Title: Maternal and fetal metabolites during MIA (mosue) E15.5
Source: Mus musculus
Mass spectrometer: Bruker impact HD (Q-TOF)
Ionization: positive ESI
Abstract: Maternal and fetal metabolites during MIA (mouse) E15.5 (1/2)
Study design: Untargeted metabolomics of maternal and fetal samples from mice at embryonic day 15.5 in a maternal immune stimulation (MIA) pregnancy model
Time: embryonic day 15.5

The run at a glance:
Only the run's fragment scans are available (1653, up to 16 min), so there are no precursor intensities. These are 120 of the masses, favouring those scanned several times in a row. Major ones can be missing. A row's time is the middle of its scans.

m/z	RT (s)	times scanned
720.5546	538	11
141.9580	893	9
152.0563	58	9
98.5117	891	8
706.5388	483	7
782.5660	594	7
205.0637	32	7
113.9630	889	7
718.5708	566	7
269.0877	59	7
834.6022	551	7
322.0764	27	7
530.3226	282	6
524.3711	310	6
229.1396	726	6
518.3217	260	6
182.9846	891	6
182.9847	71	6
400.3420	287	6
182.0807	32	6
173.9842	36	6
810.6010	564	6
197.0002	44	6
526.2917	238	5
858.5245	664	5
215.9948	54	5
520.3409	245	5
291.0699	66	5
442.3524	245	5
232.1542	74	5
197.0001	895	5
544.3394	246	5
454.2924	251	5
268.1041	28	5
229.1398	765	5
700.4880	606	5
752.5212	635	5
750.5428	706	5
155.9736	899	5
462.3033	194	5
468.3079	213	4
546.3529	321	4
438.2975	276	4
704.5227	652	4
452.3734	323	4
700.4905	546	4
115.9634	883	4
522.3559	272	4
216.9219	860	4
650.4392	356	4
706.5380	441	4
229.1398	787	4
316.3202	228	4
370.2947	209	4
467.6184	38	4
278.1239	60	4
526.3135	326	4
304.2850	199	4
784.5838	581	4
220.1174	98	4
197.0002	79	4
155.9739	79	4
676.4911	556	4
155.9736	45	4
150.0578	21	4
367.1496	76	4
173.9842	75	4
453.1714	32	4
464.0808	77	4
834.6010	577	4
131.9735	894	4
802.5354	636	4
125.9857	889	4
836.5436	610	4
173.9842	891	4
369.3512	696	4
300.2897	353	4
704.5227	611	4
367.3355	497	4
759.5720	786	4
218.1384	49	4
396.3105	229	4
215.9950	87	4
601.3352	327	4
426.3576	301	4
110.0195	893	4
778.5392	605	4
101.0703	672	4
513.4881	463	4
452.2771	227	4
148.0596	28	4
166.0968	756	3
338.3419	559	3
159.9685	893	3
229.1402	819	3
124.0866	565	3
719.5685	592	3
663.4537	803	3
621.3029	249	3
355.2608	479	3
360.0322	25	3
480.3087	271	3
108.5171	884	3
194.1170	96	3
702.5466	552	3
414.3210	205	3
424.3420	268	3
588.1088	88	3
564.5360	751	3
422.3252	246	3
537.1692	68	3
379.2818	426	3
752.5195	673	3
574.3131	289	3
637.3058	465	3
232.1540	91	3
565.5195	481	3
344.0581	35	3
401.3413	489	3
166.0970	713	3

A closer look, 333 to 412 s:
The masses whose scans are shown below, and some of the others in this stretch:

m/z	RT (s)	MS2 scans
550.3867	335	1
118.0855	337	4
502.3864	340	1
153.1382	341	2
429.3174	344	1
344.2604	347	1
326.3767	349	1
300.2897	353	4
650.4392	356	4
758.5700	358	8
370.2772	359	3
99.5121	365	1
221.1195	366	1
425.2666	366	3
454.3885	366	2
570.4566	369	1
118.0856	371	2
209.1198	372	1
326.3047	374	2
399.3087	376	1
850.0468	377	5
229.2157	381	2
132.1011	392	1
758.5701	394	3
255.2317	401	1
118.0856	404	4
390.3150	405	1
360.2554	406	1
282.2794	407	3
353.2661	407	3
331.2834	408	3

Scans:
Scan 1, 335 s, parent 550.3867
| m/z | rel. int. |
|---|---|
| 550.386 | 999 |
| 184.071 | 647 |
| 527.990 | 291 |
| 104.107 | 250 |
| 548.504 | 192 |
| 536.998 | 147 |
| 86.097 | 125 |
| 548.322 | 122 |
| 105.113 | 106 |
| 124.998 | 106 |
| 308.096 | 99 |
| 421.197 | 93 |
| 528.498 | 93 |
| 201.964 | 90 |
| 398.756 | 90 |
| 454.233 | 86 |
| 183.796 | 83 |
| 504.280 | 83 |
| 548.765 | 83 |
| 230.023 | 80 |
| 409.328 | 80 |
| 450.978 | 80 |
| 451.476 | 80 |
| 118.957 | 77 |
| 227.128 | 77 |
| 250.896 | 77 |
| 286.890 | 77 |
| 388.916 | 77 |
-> Tentative composition C28H57NO7P+.

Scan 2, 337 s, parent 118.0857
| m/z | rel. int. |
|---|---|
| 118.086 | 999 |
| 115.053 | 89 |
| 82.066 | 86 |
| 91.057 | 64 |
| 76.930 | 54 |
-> Tentative composition C5H12NO2+. This scan alone may not settle the call.

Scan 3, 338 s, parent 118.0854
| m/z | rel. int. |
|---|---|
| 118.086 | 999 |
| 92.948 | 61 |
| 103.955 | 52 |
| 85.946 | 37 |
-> Tentative composition C5H12NO2+. This scan alone may not settle the call.

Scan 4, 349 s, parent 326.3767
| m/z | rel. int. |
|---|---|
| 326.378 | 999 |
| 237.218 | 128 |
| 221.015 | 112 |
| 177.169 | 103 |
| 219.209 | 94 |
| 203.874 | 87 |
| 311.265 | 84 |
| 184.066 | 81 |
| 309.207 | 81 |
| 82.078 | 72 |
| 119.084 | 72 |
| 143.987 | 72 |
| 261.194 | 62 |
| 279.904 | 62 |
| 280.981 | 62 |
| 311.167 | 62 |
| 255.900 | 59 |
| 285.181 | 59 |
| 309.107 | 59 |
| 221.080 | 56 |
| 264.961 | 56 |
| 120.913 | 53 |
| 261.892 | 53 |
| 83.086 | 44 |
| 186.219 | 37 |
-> Tentative composition C22H48N+. This scan alone may not settle the call.

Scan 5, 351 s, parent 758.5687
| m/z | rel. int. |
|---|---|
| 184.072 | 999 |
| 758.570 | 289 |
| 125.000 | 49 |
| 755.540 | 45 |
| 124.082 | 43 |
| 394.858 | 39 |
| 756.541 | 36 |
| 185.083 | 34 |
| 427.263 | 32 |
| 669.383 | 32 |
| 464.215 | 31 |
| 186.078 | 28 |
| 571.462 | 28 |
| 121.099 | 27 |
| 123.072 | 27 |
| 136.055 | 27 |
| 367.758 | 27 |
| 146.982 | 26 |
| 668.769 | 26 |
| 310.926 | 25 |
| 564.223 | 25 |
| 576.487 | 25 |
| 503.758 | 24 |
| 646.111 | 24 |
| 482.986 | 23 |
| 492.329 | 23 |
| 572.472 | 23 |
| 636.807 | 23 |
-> Probably PC 34:2, C42H80NO8P, as [M+H]+. Estimated probability 0.75.
Fragment ions:
m/z 125.000 C2H6O4P+
m/z 184.072 C5H15NO4P+
m/z 758.570 C42H81NO8P+ (precursor)

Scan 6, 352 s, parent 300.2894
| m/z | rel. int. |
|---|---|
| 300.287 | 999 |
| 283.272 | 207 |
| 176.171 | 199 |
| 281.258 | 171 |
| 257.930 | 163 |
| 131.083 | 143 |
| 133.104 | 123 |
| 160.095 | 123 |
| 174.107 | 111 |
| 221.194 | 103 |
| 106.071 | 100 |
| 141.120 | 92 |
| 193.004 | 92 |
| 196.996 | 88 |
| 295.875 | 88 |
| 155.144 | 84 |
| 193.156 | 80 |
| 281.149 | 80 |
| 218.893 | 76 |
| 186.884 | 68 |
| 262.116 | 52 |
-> Ion formula C18H38NO2+; adduct and structure open. Much of the strong signal is not assigned to this ion.

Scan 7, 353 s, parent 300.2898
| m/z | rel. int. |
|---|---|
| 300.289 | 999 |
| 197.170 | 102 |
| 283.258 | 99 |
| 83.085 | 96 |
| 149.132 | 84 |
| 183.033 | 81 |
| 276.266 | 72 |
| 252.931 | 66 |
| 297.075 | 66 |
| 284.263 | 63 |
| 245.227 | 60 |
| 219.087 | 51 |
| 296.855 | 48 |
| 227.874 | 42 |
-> Tentative composition C18H38NO2+.

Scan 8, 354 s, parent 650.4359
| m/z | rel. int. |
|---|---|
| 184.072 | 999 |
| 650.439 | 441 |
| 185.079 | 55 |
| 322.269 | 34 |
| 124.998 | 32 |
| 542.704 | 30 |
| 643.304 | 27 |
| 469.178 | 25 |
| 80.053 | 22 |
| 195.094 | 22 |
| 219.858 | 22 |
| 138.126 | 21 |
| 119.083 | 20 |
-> C33H65NO9P+; most likely C33H64NO9P as [M+H]+. No structure assigned. This scan alone may not settle the call. Estimated probability 0.80.
Fragment ions:
m/z 184.072 C5H15NO4P+
m/z 650.439 C33H65NO9P+ (precursor)

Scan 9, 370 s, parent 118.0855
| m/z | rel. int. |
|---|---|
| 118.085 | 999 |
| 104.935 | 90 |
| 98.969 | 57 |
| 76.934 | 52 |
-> Tentative composition C5H12NO2+. This scan alone may not settle the call.

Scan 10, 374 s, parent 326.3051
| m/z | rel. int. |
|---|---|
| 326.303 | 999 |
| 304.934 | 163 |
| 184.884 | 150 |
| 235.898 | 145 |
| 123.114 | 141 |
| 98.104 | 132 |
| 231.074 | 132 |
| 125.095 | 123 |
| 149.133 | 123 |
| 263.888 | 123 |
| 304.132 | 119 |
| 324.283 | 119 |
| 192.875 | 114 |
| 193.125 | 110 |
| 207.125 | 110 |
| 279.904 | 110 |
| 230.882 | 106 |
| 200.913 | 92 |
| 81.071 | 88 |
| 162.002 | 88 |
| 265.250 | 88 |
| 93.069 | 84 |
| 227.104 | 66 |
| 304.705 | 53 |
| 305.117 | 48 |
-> Ion formula C20H40NO2+; adduct and structure open. Much of the strong signal is not assigned to this ion.

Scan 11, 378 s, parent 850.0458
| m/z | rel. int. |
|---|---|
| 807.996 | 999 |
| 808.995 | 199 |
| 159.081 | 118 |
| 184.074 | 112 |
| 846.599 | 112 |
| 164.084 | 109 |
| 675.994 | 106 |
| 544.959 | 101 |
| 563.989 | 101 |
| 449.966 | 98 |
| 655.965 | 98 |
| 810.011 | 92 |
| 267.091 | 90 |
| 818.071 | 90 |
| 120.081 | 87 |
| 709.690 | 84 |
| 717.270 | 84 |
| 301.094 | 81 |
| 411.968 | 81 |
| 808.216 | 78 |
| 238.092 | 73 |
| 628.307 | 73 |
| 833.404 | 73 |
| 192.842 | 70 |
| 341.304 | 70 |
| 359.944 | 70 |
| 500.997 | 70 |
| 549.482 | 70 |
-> Precursor loses C3H6 to 807.996. Fragments with one fitting formula: 120.081 C8H10N+.

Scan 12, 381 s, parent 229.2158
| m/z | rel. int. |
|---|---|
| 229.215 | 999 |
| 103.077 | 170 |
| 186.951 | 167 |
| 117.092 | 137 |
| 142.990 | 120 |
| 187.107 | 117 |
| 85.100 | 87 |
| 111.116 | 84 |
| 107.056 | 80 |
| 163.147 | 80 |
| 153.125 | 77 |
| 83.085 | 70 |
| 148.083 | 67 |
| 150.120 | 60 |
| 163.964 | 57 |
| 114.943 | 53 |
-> C14H29O2+; most likely C14H28O2 as [M+H]+. No structure assigned.

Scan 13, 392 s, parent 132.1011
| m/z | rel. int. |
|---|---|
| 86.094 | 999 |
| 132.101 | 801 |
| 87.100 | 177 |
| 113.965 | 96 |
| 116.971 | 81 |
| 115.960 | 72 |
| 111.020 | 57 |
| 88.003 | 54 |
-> Tentative composition C6H14NO2+. This scan alone may not settle the call.

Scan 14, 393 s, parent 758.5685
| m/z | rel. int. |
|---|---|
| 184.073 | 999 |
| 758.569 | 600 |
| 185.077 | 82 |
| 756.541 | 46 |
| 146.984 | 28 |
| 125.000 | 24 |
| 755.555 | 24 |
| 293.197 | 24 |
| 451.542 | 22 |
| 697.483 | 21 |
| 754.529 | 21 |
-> A weak lead: PC 34:2, C42H80NO8P, [M+H]+. This scan alone may not settle the call. Estimated probability 0.69.
Fragment ions:
m/z 184.073 C5H15NO4P+
m/z 758.569 C42H81NO8P+ (precursor)

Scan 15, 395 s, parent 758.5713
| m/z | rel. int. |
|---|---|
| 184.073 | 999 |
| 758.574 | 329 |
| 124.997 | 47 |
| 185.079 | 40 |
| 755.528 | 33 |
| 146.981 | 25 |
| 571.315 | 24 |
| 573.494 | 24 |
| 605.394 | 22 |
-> Probably PC 34:2, C42H80NO8P, as [M+H]+. Estimated probability 0.75.
Fragment ions:
m/z 184.073 C5H15NO4P+
m/z 758.574 C42H81NO8P+ (precursor)

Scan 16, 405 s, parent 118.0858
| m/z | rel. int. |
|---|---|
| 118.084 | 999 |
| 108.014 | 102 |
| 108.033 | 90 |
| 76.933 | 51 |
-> Tentative composition C5H12NO2+.

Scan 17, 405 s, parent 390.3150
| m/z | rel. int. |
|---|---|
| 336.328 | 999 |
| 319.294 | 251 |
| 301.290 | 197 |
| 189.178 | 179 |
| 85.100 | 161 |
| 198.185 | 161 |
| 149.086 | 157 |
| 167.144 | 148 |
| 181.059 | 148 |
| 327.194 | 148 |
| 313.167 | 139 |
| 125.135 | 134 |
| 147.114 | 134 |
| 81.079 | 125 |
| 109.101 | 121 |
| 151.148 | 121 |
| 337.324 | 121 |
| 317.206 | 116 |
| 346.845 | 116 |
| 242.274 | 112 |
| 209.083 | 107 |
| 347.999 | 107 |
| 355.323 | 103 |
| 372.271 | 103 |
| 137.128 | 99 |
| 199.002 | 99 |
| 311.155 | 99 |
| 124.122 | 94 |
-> Fragments with one fitting formula: 151.148 C11H19+, 109.101 C8H13+, 85.100 C6H13+.

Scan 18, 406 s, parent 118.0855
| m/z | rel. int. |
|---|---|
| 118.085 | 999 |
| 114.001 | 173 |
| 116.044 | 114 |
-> Tentative composition C5H12NO2+. This scan alone may not settle the call.

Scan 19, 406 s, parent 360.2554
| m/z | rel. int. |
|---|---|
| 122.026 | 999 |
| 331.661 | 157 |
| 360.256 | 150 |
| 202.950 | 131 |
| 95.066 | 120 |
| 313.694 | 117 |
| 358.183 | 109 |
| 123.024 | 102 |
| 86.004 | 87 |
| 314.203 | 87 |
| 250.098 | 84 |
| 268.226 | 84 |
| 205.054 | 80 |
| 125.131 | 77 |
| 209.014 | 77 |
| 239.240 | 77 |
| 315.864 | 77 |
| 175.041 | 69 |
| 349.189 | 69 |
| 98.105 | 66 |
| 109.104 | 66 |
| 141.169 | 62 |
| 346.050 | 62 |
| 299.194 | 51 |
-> Tentative composition C19H38NO3S+. Estimated probability 0.51.
Fragment ions:
m/z 122.026 C3H8NO2S+
m/z 268.226 C16H30NO2+ (loss of C3H8OS)
m/z 360.256 C19H38NO3S+ (precursor)
Candidates for C19H37NO3S [M+H]+, with the chance of each:
N-palmitoyl-cysteine, CCCCCCCCCCCCCCCC(=O)NC(CS)C(=O)O: 0.43
none of these: 0.57

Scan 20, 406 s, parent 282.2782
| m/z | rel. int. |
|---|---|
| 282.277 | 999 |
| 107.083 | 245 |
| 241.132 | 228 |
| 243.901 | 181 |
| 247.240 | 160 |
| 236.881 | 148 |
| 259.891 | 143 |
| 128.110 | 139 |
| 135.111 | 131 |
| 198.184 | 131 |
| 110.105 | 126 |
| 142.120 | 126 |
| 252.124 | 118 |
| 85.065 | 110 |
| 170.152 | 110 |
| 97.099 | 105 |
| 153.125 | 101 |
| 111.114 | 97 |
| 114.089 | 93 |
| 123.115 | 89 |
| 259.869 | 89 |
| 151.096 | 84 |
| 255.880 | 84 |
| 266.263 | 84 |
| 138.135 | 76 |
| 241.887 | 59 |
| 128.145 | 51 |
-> Tentative composition C18H36NO+.

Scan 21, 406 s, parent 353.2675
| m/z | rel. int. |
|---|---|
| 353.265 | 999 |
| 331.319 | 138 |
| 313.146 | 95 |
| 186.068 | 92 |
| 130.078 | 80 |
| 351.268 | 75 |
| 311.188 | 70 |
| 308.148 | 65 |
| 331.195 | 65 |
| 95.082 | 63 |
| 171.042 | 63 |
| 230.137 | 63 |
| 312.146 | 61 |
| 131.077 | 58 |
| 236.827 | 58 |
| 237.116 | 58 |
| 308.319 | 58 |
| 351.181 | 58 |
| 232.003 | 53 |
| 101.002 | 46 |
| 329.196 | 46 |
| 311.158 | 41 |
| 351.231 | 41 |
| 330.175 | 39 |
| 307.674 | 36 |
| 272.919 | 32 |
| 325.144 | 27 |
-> Tentative composition C19H38NaO4+. This ion alone may not settle the call.

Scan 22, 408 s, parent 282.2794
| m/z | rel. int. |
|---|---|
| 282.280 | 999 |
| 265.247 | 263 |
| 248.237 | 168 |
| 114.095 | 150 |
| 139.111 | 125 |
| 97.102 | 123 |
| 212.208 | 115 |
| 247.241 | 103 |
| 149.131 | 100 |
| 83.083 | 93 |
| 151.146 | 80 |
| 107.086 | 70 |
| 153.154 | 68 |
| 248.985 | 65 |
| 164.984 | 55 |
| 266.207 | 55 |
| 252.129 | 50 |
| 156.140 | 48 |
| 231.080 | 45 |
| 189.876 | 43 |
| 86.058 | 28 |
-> Ion formula C18H36NO+; adduct and structure open.

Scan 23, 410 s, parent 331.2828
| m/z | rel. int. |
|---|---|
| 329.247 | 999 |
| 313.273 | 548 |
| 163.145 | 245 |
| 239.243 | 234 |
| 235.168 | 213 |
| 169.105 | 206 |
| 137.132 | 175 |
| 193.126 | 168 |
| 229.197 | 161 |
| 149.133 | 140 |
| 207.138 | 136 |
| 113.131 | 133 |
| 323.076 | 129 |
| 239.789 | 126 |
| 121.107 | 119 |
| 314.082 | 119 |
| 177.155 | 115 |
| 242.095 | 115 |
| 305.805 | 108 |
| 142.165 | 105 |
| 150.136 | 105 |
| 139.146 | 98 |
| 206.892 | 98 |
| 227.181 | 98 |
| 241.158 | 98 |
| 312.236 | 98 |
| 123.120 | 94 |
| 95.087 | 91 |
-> Tentative composition C19H39O4+. This scan alone may not settle the call. Much of the strong signal is not assigned to this ion.

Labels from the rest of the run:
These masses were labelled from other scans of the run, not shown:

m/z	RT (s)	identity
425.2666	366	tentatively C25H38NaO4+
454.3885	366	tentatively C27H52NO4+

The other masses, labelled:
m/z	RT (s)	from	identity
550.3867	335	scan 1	tentatively C28H57NO7P+
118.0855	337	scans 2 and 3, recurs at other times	tentatively C5H12NO2+ (perhaps background, or a peak's tail)
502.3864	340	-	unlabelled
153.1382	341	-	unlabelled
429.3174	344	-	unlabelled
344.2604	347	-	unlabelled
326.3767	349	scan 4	tentatively C22H48N+
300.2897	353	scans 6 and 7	probably C18H38NO2+ (the spectrum may be mixed)
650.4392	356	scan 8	probably C33H64NO9P [M+H]+
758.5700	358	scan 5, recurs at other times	likely PC 34:2, C42H80NO8P [M+H]+ (perhaps background, or a peak's tail)
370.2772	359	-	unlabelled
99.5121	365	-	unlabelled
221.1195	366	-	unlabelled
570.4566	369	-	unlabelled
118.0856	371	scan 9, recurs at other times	tentatively C5H12NO2+ (perhaps background, or a peak's tail)
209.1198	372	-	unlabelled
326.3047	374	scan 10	probably C20H40NO2+ (the spectrum may be mixed)
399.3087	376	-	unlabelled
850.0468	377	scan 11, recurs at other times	unlabelled (perhaps background, or a peak's tail)
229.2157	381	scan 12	probably C14H28O2 [M+H]+
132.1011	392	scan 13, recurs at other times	tentatively C6H14NO2+ (perhaps background, or a peak's tail)
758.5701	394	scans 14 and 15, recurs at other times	likely PC 34:2, C42H80NO8P [M+H]+ (perhaps background, or a peak's tail)
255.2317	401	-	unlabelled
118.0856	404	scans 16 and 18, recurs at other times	tentatively C5H12NO2+ (perhaps background, or a peak's tail)
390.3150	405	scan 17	unlabelled
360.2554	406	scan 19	tentatively C19H38NO3S+
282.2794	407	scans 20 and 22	tentatively C18H36NO+
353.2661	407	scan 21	tentatively C19H38NaO4+
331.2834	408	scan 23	tentatively C19H39O4+ (the spectrum may be mixed)